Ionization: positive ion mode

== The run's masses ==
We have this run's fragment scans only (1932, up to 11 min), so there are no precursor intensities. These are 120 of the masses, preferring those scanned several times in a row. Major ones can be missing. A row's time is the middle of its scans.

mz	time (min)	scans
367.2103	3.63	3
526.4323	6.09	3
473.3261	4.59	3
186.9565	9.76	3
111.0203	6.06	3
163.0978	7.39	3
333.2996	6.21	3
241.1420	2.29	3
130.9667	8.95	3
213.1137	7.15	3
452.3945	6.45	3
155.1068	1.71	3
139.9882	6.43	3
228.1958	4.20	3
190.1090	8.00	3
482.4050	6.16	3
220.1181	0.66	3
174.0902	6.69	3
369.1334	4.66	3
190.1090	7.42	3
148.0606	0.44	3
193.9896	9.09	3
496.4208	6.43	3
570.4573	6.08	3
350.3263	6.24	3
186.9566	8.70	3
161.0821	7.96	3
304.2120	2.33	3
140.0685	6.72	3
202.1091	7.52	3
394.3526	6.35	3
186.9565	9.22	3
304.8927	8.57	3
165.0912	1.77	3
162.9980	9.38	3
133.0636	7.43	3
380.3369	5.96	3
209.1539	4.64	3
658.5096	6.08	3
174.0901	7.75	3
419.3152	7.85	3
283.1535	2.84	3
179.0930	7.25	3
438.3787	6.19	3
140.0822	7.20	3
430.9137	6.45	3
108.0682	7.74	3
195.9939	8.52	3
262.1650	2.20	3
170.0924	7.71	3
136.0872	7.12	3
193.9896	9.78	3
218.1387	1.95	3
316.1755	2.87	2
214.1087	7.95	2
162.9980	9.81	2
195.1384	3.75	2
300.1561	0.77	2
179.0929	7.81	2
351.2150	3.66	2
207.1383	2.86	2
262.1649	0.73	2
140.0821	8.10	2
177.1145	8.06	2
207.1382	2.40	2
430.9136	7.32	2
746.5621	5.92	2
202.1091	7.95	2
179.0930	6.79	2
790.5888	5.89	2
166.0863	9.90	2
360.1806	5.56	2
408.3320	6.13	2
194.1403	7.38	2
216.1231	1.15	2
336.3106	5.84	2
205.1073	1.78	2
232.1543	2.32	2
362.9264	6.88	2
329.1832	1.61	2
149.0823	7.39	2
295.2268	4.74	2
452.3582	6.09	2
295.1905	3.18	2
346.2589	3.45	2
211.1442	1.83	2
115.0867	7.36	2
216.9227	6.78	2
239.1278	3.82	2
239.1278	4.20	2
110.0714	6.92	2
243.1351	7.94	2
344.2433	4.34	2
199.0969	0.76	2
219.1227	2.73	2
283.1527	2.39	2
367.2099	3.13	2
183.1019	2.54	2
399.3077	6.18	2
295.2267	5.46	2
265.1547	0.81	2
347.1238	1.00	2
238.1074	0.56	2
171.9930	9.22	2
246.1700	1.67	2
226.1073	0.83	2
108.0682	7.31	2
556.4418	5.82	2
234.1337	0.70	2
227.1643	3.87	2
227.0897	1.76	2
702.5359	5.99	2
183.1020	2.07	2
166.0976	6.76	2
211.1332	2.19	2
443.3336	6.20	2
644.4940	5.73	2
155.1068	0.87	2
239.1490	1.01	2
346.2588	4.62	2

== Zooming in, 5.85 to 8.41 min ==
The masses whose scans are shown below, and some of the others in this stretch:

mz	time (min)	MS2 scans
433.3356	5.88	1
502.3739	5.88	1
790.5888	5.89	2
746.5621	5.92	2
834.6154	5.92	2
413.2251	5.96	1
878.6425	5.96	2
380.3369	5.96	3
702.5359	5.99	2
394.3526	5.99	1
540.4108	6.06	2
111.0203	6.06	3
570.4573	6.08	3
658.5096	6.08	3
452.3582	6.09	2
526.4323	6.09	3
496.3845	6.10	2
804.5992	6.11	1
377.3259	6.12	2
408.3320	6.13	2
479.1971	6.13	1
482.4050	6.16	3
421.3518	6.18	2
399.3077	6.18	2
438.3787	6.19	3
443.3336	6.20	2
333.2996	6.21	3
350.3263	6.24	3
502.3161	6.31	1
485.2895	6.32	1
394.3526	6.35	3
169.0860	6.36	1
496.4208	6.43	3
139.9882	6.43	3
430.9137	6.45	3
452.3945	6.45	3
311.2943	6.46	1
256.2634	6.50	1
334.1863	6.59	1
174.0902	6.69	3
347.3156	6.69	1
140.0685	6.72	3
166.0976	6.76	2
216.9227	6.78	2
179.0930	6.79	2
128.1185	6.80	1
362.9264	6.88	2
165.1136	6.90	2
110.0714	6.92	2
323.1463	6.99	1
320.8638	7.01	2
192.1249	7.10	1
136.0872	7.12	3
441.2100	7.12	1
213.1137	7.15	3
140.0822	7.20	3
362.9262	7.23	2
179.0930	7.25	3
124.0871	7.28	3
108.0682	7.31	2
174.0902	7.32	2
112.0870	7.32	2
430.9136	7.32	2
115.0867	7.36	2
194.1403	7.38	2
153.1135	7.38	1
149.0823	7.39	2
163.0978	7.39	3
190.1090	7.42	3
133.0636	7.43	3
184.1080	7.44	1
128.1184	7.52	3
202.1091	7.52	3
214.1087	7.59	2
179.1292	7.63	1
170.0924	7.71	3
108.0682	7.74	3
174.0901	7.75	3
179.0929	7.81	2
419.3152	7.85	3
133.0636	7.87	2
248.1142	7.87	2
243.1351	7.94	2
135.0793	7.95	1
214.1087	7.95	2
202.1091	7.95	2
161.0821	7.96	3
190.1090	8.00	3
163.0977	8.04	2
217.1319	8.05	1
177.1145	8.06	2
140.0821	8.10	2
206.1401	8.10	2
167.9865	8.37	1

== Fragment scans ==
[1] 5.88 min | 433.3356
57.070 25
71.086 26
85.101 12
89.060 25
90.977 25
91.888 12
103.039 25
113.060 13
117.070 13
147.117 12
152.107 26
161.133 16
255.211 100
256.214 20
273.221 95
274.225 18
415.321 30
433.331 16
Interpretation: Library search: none. No confident formula. Small ions: 161.133 C12H17+, 152.107 C9H14NO+, 147.117 C11H15+, 117.070 C9H9+, 113.060 C6H9O2+, 103.039 C4H7O3+, 89.060 C4H9O2+, 85.101 C6H13+, 71.086 C5H11+, 57.070 C4H9+.

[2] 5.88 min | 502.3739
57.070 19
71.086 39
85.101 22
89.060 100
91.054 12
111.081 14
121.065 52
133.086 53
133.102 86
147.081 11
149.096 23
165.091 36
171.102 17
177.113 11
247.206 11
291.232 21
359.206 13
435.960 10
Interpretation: Tentatively CCCCCCCCCc1ccc(OCCOCCOCCOCCOCCOCCO)cc1 or a related isomer (C27H48O7, [M+NH4]+).
Structure candidates for C27H48O7 [M+NH4]+, most likely first:
CCCCCCCCCc1ccc(OCCOCCOCCOCCOCCOCCO)cc1 32%
CCCCCCC(C)(C)c1ccc(OCCOCCOCCOCCOCCOCCO)cc1 8%
CCCCCCCCCc1ccccc1OCCOCCOCCOCCOCCOCCO 6%
CCC(C)(C)CC(C)(C)c1ccc(OCCOCCOCCOCCOCCOCCO)cc1 (in silico) 3%
other 51%
Peaks:
57.070 C4H9+
71.086 C5H11+
85.101 C6H13+
91.054 C7H7+
111.081 C7H11O+
121.065 C8H9O+
133.102 C10H13+
147.081 C10H11O+
149.096 C10H13O+
165.091 C10H13O2+
171.102 C9H15O3+
247.206 C17H27O+
359.206 C18H31O7+

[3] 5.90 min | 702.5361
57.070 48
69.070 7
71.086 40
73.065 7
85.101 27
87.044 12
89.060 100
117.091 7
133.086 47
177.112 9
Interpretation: Likely formula C35H72O12 ([M+NH4]+, ion C35H76NO12+). Likely class: Organooxygen compounds.
Peaks:
57.070 C4H9+
69.070 C5H9+
71.086 C5H11+
73.065 C4H9O+
85.101 C6H13+
87.044 C4H7O2+
89.060 C4H9O2+
117.091 C6H13O2+
133.086 C6H13O3+
177.112 C8H17O4+

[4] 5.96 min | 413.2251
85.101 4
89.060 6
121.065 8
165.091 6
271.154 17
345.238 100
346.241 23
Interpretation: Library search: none. No confident formula. Small ions: 121.065 C8H9O+, 89.060 C4H9O2+.

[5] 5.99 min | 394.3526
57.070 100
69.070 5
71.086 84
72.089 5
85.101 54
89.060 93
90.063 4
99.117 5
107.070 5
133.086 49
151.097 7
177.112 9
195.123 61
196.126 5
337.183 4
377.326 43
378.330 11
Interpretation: Likely formula C21H44O5 ([M+NH4]+, ion C21H48NO5+). Likely class: Organooxygen compounds.
Peaks:
57.070 C4H9+
69.070 C5H9+
71.086 C5H11+
85.101 C6H13+
99.117 C7H15+
107.070 C4H11O3+
151.097 C6H15O4+
195.123 C8H19O5+
377.326 C21H45O5+ (loss of NH3)

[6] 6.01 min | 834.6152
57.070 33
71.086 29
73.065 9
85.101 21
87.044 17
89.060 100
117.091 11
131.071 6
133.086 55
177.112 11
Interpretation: Likely formula C41H84O15 ([M+NH4]+, ion C41H88NO15+). Likely class: Organooxygen compounds.
Structure candidates for C41H84O15 [M+NH4]+, most likely first:
CCCCCCCCCCCCCOCCOCCOCCOCCOCCOCCOCCOCCOCCOCCOCCOCCOCCOCCO 28%
CC(C)CCCCCCCCCCOCCOCCOCCOCCOCCOCCOCCOCCOCCOCCOCCOCCOCCOCCO 6%
other 66%
Peaks:
57.070 C4H9+
71.086 C5H11+
73.065 C4H9O+
85.101 C6H13+
87.044 C4H7O2+
89.060 C4H9O2+
117.091 C6H13O2+
131.071 C6H11O3+
133.086 C6H13O3+
177.112 C8H17O4+

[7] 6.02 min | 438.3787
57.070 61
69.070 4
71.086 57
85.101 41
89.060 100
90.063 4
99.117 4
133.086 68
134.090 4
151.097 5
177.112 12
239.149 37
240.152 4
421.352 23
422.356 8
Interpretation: Likely formula C23H48O6 ([M+NH4]+, ion C23H52NO6+). Likely class: Organooxygen compounds.
Peaks:
57.070 C4H9+
69.070 C5H9+
71.086 C5H11+
85.101 C6H13+
99.117 C7H15+
151.097 C6H15O4+
239.149 C10H23O6+
421.352 C23H49O6+ (loss of NH3)

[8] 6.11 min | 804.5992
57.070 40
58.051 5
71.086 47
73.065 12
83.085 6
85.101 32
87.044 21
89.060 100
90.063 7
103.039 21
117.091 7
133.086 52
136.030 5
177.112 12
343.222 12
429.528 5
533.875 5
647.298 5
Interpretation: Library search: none. No confident formula. Small ions: 133.086 C6H13O3+, 117.091 C6H13O2+, 103.039 C4H7O3+, 89.060 C4H9O2+, 87.044 C4H7O2+, 85.101 C6H13+, 83.085 C6H11+, 73.065 C4H9O+, 71.086 C5H11+, 57.070 C4H9+.

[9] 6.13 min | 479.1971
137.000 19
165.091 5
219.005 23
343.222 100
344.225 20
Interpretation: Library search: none. Ranked ion formulas (unconfirmed): C25H32N2NaO4S+ 0.09.

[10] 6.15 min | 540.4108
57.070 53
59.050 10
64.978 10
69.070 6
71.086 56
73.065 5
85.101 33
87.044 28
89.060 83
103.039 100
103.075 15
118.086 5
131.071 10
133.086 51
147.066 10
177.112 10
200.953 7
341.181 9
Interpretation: Tentatively CCCCCCCCCCCCCOCCOCCOCCOCCOCCOCCOCC(=O)O or a related isomer (C27H54O9, [M+NH4]+).
Peaks:
57.070 C4H9+
59.050 C3H7O+
69.070 C5H9+
71.086 C5H11+
73.065 C4H9O+
85.101 C6H13+
87.044 C4H7O2+
89.060 C4H9O2+
103.039 C4H7O3+
103.075 C5H11O2+
131.071 C6H11O3+
133.086 C6H13O3+
147.066 C6H11O4+
177.112 C8H17O4+
341.181 C14H29O9+

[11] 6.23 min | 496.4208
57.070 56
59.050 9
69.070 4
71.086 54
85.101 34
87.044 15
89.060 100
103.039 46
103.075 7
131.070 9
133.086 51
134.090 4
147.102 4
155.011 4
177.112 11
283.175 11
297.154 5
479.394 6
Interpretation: Likely formula C26H54O7 ([M+NH4]+, ion C26H58NO7+). Likely class: Organooxygen compounds.
Structure candidates for C26H54O7 [M+NH4]+, most likely first:
3,6,9,12,15,18-Hexaoxadotriacontan-1-ol, CCCCCCCCCCCCCCOCCOCCOCCOCCOCCOCCO 48%
other 52%
Peaks:
57.070 C4H9+
59.050 C3H7O+
69.070 C5H9+
71.086 C5H11+
85.101 C6H13+
87.044 C4H7O2+
103.039 C4H7O3+
103.075 C5H11O2+
131.070 C6H11O3+
147.102 C7H15O3+
283.175 C12H27O7+
479.394 C26H55O7+ (loss of NH3)

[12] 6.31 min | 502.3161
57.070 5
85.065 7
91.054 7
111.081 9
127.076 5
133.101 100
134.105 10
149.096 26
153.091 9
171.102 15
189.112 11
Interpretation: [M+NH4]+ of C29H40O6; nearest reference CCCc1ccc(C2OC(C(O)CO)C3OC(c4ccc(CCC)cc4)OC(CCC)C3O2)cc1, or a close isomer.
Peaks:
85.065 C5H9O+
91.054 C7H7+
133.101 C10H13+
149.096 C10H13O+
153.091 C9H13O2+
171.102 C9H15O3+
189.112 C9H17O4+

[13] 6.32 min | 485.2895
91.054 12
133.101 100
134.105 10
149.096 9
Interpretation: Appears at about the same time as scan 12, and the two masses fit one molecule, C29H40O6, as [M+NH4]+ there and [M+H]+ here. C29H40O6, [M+H]+: CCCc1ccc(C2OC(C(O)CO)C3OC(c4ccc(CCC)cc4)OC(CCC)C3O2)cc1 or an isomer (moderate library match). (Benzenoids > Benzene and substituted derivatives).
Peaks:
91.054 C7H7+
133.101 C10H13+
149.096 C10H13O+

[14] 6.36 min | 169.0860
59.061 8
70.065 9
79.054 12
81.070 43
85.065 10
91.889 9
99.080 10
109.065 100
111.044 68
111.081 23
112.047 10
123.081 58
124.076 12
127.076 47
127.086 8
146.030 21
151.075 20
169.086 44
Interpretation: Likely formula C9H12O3 ([M+H]+, ion C9H13O3+).
Structure candidates for C9H12O3 [M+H]+, most likely first:
3-methyl-2-(3-oxobutyl)-2H-furan-5-one, CC(=O)CCC1OC(=O)C=C1C 40%
3,5-dimethyl-5-(2-oxopropyl)furan-2-one, CC(=O)CC1(C)C=C(C)C(=O)O1 10%
CC(=O)CCC1=C(C)COC1=O (in silico) 5%
other 45%
Peaks:
79.054 C6H7+ (loss of C3H6O3)
81.070 C6H9+ (loss of C3H4O3)
85.065 C5H9O+ (loss of C4H4O2)
99.080 C6H11O+ (loss of C3H2O2)
109.065 C7H9O+ (loss of C2H4O2)
111.044 C6H7O2+ (loss of C3H6O)
111.081 C7H11O+ (loss of C2H2O2)
123.081 C8H11O+ (loss of CH2O2)
127.076 C7H11O2+ (loss of C2H2O)
151.075 C9H11O2+ (loss of H2O)
169.086 C9H13O3+ precursor

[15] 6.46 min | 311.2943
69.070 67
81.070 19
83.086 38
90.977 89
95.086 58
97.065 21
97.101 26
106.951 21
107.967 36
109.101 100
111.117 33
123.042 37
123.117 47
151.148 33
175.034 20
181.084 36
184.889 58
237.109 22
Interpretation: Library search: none. No confident formula. Small ions: 151.148 C11H19+, 123.117 C9H15+, 111.117 C8H15+, 109.101 C8H13+, 97.101 C7H13+, 97.065 C6H9O+, 95.086 C7H11+, 83.086 C6H11+, 81.070 C6H9+, 69.070 C5H9+.

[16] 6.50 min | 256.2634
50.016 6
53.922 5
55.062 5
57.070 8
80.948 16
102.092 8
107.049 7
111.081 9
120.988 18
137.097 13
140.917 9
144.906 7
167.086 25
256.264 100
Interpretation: The ion is C16H34NO+. A better scan would help confirm this.

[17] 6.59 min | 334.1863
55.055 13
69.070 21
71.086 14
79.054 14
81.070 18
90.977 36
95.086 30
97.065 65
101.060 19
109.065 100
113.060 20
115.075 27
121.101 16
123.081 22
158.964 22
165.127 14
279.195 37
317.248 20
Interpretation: Likely formula C15H24O7 ([M+NH4]+, ion C15H28NO7+). A better scan would help confirm this.
Peaks:
55.055 C4H7+
69.070 C5H9+
71.086 C5H11+
79.054 C6H7+
81.070 C6H9+
95.086 C7H11+
97.065 C6H9O+
101.060 C5H9O2+
109.065 C7H9O+
113.060 C6H9O2+
115.075 C6H11O2+
121.101 C9H13+
123.081 C8H11O+
165.127 C11H17O+

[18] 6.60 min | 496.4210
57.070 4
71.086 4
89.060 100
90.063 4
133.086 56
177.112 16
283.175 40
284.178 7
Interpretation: Likely formula C26H54O7 ([M+NH4]+, ion C26H58NO7+). Likely class: Organooxygen compounds.
Peaks:
57.070 C4H9+
71.086 C5H11+
283.175 C12H27O7+

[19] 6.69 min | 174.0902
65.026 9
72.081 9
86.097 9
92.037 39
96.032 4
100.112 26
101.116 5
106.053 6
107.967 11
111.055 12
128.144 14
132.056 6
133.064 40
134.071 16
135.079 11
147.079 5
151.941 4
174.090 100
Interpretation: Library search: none. No confident formula. Mass differences fit HCN to 147.079. Small ions: 134.071 C7H8N3+, 132.056 C7H6N3+, 100.112 C6H14N+, 86.097 C5H12N+, 72.081 C4H10N+.

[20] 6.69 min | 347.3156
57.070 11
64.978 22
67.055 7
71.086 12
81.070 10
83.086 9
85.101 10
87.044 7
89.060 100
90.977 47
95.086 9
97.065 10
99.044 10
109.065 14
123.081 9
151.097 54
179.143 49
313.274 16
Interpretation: Tentatively 2-[2-(2-tetradecoxyethoxy)ethoxy]ethanol, CCCCCCCCCCCCCCOCCOCCOCCO or a related isomer (C20H42O4, [M+H]+). Likely class: Organooxygen compounds.
Peaks:
57.070 C4H9+
67.055 C5H7+
71.086 C5H11+
81.070 C6H9+
83.086 C6H11+
85.101 C6H13+
87.044 C4H7O2+
95.086 C7H11+
97.065 C6H9O+
99.044 C5H7O2+
109.065 C7H9O+
123.081 C8H11O+
151.097 C6H15O4+
179.143 C12H19O+
313.274 C19H37O3+

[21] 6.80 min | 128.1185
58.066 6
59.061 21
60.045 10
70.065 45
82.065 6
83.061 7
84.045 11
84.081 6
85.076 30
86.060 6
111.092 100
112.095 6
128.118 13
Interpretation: The ion is C6H14N3+.
Structure candidates for C6H13N3 [M+H]+, most likely first:
2-(2-methyl-4,5-dihydroimidazol-1-yl)ethanamine, CC1=NCCN1CCN 10%
other 90%
Peaks:
58.066 C3H8N+ (loss of C3H6N2)
59.061 C2H7N2+ (loss of C4H7N)
70.065 C4H8N+ (loss of C2H6N2)
82.065 C5H8N+ (loss of CH6N2)
83.061 C4H7N2+ (loss of C2H7N)
84.081 C5H10N+ (loss of CH4N2)
85.076 C4H9N2+ (loss of C2H5N)
111.092 C6H11N2+ (loss of NH3)
128.118 C6H14N3+ precursor

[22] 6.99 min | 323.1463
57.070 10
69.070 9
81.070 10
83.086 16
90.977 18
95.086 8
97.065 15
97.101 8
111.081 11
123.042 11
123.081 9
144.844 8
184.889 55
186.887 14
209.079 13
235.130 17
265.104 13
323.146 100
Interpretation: Ion formula probably C15H24NaO6+. A better scan would help confirm this.
Peaks:
57.070 C4H9+
69.070 C5H9+
81.070 C6H9+
83.086 C6H11+
95.086 C7H11+
97.065 C6H9O+
97.101 C7H13+
111.081 C7H11O+
123.042 C5H8NaO2+
123.081 C8H11O+
209.079 C9H14NaO4+
235.130 C12H20NaO3+ (loss of C3H4O3)
265.104 C12H18NaO5+ (loss of C3H6O)
323.146 C15H24NaO6+ precursor

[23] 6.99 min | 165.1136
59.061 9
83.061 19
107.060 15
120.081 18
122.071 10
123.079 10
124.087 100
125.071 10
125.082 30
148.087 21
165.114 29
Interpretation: The ion is C8H13N4+.
Peaks:
59.061 C2H7N2+
83.061 C4H7N2+ (loss of C4H6N2)
107.060 C6H7N2+ (loss of C2H6N2)
122.071 C6H8N3+ (loss of C2H5N)
124.087 C6H10N3+ (loss of C2H3N)
125.082 C5H9N4+ (loss of C3H4)
148.087 C8H10N3+ (loss of NH3)
165.114 C8H13N4+ precursor

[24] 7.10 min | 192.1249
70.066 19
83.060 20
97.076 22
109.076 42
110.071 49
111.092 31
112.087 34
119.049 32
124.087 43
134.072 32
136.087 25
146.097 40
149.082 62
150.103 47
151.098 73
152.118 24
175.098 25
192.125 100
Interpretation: The ion is C9H14N5+.
Peaks:
70.066 C4H8N+
83.060 C4H7N2+
97.076 C5H9N2+ (loss of C4H5N3)
109.076 C6H9N2+ (loss of C3H5N3)
110.071 C5H8N3+ (loss of C4H6N2)
111.092 C6H11N2+ (loss of C3H3N3)
112.087 C5H10N3+ (loss of C4H4N2)
124.087 C6H10N3+ (loss of C3H4N2)
134.072 C7H8N3+ (loss of C2H6N2)
136.087 C7H10N3+ (loss of C2H4N2)
149.082 C7H9N4+ (loss of C2H5N)
150.103 C8H12N3+ (loss of CH2N2)
151.098 C7H11N4+ (loss of C2H3N)
152.118 C8H14N3+ (loss of CN2)
175.098 C9H11N4+ (loss of NH3)
192.125 C9H14N5+ precursor

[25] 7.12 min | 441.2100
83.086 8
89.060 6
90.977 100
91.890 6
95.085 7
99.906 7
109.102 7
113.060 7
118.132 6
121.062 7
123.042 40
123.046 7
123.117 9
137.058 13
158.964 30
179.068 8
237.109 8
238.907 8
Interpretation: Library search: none. No confident formula. Small ions: 123.117 C9H15+, 113.060 C6H9O2+, 109.102 C8H13+, 95.085 C7H11+, 89.060 C4H9O2+, 83.086 C6H11+.

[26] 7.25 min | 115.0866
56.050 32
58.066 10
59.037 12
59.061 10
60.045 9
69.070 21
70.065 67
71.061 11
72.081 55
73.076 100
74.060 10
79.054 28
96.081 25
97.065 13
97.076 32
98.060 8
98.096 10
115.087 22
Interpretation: Likely formula C5H10N2O ([M+H]+, ion C5H11N2O+).
Peaks:
56.050 C3H6N+ (loss of C2H5NO)
58.066 C3H8N+ (loss of C2H3NO)
59.061 C2H7N2+ (loss of C3H4O)
60.045 C2H6NO+ (loss of C3H5N)
70.065 C4H8N+ (loss of CH3NO)
71.061 C3H7N2+ (loss of C2H4O)
72.081 C4H10N+ (loss of HNCO)
73.076 C3H9N2+ (loss of C2H2O)
74.060 C3H8NO+ (loss of C2H3N)
97.076 C5H9N2+ (loss of H2O)
98.060 C5H8NO+ (loss of NH3)
115.087 C5H11N2O+ precursor

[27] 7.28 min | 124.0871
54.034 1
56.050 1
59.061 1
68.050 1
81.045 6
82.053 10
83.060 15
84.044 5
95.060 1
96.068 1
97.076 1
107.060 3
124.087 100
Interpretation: The ion is C6H10N3+.
Peaks:
54.034 C3H4N+ (loss of C3H6N2)
56.050 C3H6N+ (loss of C3H4N2)
59.061 C2H7N2+ (loss of C4H3N)
68.050 C4H6N+ (loss of C2H4N2)
81.045 C4H5N2+ (loss of C2H5N)
83.060 C4H7N2+ (loss of C2H3N)
95.060 C5H7N2+ (loss of CH3N)
97.076 C5H9N2+ (loss of HCN)
107.060 C6H7N2+ (loss of NH3)
124.087 C6H10N3+ precursor

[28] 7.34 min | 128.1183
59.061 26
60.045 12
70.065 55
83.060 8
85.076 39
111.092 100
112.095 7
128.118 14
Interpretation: The ion is C6H14N3+.
Structure candidates for C6H13N3 [M+H]+, most likely first:
2-(2-methyl-4,5-dihydroimidazol-1-yl)ethanamine, CC1=NCCN1CCN 10%
other 90%
Peaks:
59.061 C2H7N2+ (loss of C4H7N)
70.065 C4H8N+ (loss of C2H6N2)
83.060 C4H7N2+ (loss of C2H7N)
85.076 C4H9N2+ (loss of C2H5N)
111.092 C6H11N2+ (loss of NH3)
128.118 C6H14N3+ precursor

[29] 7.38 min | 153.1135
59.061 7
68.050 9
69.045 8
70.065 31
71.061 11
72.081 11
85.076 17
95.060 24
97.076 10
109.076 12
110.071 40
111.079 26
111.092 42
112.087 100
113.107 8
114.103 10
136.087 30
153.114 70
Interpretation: The ion is C7H13N4+.
Peaks:
59.061 C2H7N2+ (loss of C5H6N2)
68.050 C4H6N+ (loss of C3H7N3)
69.045 C3H5N2+ (loss of C4H8N2)
70.065 C4H8N+ (loss of C3H5N3)
71.061 C3H7N2+ (loss of C4H6N2)
72.081 C4H10N+ (loss of C3H3N3)
85.076 C4H9N2+ (loss of C3H4N2)
95.060 C5H7N2+ (loss of C2H6N2)
97.076 C5H9N2+ (loss of C2H4N2)
109.076 C6H9N2+ (loss of CH4N2)
110.071 C5H8N3+ (loss of C2H5N)
111.092 C6H11N2+ (loss of CH2N2)
112.087 C5H10N3+ (loss of C2H3N)
113.107 C6H13N2+ (loss of CN2)
114.103 C5H12N3+ (loss of C2HN)
136.087 C7H10N3+ (loss of NH3)
153.114 C7H13N4+ precursor

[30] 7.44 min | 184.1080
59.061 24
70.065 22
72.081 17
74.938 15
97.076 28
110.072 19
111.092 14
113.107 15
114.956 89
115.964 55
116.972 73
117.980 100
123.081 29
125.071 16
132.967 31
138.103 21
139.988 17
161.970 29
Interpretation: Ion formula probably C8H14N3O2+. Another ion of the same compound would help confirm this. Some main peaks are unassigned, so the spectrum may be mixed.

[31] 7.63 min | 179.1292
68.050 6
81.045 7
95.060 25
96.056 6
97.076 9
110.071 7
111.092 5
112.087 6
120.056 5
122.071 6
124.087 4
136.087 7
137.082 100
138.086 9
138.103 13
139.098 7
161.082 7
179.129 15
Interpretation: Likely formula C9H14N4 ([M+H]+, ion C9H15N4+).
Peaks:
68.050 C4H6N+
81.045 C4H5N2+ (loss of C5H10N2)
95.060 C5H7N2+ (loss of C4H8N2)
96.056 C4H6N3+ (loss of C5H9N)
97.076 C5H9N2+ (loss of C4H6N2)
110.071 C5H8N3+ (loss of C4H7N)
111.092 C6H11N2+ (loss of C3H4N2)
112.087 C5H10N3+ (loss of C4H5N)
120.056 C6H6N3+ (loss of C3H9N)
122.071 C6H8N3+ (loss of C3H7N)
124.087 C6H10N3+ (loss of C3H5N)
136.087 C7H10N3+ (loss of C2H5N)
137.082 C6H9N4+ (loss of C3H6)
138.103 C7H12N3+ (loss of C2H3N)
139.098 C6H11N4+ (loss of C3H4)
179.129 C9H15N4+ precursor

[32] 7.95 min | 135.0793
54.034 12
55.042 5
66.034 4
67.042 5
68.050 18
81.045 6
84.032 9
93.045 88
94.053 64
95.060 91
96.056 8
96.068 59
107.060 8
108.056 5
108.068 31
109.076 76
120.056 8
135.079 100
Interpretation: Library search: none. No confident formula. Mass differences fit HCN to 108.068. Small ions: 120.056 C6H6N3+, 108.056 C5H6N3+, 107.060 C6H7N2+, 96.056 C4H6N3+, 95.060 C5H7N2+, 93.045 C5H5N2+, 81.045 C4H5N2+, 68.050 C4H6N+.

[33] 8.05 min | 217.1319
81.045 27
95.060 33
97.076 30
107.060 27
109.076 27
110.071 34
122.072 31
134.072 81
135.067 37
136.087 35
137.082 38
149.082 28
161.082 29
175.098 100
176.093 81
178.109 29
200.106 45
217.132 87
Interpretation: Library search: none. No confident formula. Mass differences fit NH3 to 200.106. Small ions: 161.082 C8H9N4+, 149.082 C7H9N4+, 109.076 C6H9N2+, 107.060 C6H7N2+, 97.076 C5H9N2+, 95.060 C5H7N2+, 81.045 C4H5N2+.

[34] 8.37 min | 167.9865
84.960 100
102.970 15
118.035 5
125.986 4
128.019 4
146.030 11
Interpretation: Likely inorganic or metal-containing ion.

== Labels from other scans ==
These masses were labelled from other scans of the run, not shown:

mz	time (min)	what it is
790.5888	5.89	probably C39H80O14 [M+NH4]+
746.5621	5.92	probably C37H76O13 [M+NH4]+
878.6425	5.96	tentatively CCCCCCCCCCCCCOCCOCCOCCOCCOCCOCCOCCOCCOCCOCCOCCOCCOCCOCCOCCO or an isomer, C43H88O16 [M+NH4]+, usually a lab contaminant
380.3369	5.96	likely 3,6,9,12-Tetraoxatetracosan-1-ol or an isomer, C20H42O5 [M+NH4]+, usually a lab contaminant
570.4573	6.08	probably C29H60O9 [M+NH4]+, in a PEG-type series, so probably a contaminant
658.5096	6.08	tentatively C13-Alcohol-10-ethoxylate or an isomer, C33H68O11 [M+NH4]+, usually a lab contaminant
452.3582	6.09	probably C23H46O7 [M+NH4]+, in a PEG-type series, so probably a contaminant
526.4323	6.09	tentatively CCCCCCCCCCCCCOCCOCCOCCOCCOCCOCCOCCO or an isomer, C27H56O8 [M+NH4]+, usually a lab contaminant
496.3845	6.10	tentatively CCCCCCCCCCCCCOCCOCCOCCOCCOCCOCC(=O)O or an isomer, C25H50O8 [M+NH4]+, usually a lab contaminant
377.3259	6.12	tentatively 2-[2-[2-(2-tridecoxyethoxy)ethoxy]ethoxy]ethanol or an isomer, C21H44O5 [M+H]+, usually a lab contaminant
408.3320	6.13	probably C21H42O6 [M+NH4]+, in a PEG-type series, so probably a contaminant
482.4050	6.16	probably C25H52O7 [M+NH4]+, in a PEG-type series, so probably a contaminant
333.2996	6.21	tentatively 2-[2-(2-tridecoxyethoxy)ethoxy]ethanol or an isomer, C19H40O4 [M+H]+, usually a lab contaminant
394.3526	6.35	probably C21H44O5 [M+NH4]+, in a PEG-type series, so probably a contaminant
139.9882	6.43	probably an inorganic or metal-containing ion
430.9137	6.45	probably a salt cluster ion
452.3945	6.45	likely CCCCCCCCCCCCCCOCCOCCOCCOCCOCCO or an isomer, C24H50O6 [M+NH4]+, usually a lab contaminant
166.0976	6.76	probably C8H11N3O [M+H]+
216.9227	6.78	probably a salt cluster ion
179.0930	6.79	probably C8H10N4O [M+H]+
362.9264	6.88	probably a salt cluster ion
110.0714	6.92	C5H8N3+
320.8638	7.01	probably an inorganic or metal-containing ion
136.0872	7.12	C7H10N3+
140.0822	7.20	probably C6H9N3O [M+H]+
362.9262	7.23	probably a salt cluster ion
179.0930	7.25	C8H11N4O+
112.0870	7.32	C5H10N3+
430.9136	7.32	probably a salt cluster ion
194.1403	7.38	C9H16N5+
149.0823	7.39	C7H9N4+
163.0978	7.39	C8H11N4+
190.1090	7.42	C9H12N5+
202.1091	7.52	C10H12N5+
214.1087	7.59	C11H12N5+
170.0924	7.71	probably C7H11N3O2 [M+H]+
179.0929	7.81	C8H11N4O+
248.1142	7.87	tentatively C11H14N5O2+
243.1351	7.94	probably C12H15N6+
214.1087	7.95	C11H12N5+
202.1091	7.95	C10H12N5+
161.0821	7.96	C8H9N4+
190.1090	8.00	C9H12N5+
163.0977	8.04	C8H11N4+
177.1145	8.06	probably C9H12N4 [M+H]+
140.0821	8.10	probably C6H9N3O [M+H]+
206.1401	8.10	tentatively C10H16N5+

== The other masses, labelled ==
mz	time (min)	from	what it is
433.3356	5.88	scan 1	no label
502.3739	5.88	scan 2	tentatively CCCCCCCCCc1ccc(OCCOCCOCCOCCOCCOCCO)cc1 or an isomer, C27H48O7 [M+NH4]+, usually a lab contaminant
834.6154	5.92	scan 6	probably C41H84O15 [M+NH4]+
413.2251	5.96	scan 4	no label
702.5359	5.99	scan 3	probably C35H72O12 [M+NH4]+
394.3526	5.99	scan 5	probably C21H44O5 [M+NH4]+, in a PEG-type series, so probably a contaminant
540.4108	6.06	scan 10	tentatively CCCCCCCCCCCCCOCCOCCOCCOCCOCCOCCOCC(=O)O or an isomer, C27H54O9 [M+NH4]+, usually a lab contaminant
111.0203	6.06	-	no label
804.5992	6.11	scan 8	no label
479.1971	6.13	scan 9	no label
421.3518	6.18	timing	probably [M+H]+ of the molecule that gives 438.3787 (C23H48O6), in a PEG-type series, so probably a contaminant
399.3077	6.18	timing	probably [M+Na]+ of the molecule that gives 377.3259 (C21H44O5), usually a lab contaminant
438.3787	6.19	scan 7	probably C23H48O6 [M+NH4]+, in a PEG-type series, so probably a contaminant
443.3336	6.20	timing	probably [M+Na]+ of the molecule that gives 438.3787 (C23H48O6), in a PEG-type series, so probably a contaminant
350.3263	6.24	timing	probably [M+NH4]+ of the molecule that gives 333.2996 (tentatively 2-[2-(2-tridecoxyethoxy)ethoxy]ethanol or an isomer), usually a lab contaminant
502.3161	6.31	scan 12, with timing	probably [M+NH4]+ of the molecule that gives 485.2895 (C29H40O6)
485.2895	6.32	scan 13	tentatively CCCc1ccc(C2OC(C(O)CO)C3OC(c4ccc(CCC)cc4)OC(CCC)C3O2)cc1 or an isomer, C29H40O6 [M+H]+
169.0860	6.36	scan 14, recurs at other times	probably C9H12O3 [M+H]+ (perhaps background, or a peak's tail)
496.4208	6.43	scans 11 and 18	probably C26H54O7 [M+NH4]+
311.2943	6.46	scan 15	no label
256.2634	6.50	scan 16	probably C16H34NO+
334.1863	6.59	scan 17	probably C15H24O7 [M+NH4]+
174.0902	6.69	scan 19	no label
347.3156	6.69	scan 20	tentatively 2-[2-(2-tetradecoxyethoxy)ethoxy]ethanol or an isomer, C20H42O4 [M+H]+, usually a lab contaminant
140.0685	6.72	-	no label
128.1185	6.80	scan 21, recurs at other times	C6H14N3+ (perhaps background, or a peak's tail)
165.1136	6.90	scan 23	C8H13N4+
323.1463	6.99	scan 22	tentatively C15H24NaO6+
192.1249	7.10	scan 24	C9H14N5+
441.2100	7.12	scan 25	no label
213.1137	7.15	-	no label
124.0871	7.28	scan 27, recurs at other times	C6H10N3+ (perhaps background, or a peak's tail)
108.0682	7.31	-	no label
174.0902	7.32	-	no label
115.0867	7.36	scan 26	probably C5H10N2O [M+H]+
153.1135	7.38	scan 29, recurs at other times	C7H13N4+ (perhaps background, or a peak's tail)
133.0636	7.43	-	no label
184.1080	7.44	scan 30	tentatively C8H14N3O2+ (the spectrum may be mixed)
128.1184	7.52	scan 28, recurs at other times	C6H14N3+ (perhaps background, or a peak's tail)
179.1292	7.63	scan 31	probably C9H14N4 [M+H]+
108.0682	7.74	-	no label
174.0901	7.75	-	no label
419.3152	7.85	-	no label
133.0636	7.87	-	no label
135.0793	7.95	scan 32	no label
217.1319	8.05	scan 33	no label
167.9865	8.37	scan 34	probably an inorganic or metal-containing ion

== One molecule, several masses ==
- At 6.12 min, 2 masses probably come from one molecule, tentatively 2-[2-[2-(2-tridecoxyethoxy)ethoxy]ethoxy]ethanol or an isomer (C21H44O5), usually a lab contaminant: 377.3259 [M+H]+ and 399.3077 [M+Na]+.
- At 6.19 min, 3 masses probably come from one molecule, C23H48O6, in a PEG-type series, so probably a contaminant: 438.3787 [M+NH4]+, 421.3518 [M+H]+ and 443.3336 [M+Na]+.
- At 6.21 min, 2 masses probably come from one molecule, tentatively 2-[2-(2-tridecoxyethoxy)ethoxy]ethanol or an isomer (C19H40O4), usually a lab contaminant: 333.2996 [M+H]+ and 350.3263 [M+NH4]+.
- At 6.32 min, 2 masses probably come from one molecule, tentatively CCCc1ccc(C2OC(C(O)CO)C3OC(c4ccc(CCC)cc4)OC(CCC)C3O2)cc1 or an isomer (C29H40O6): 485.2895 [M+H]+ and 502.3161 [M+NH4]+.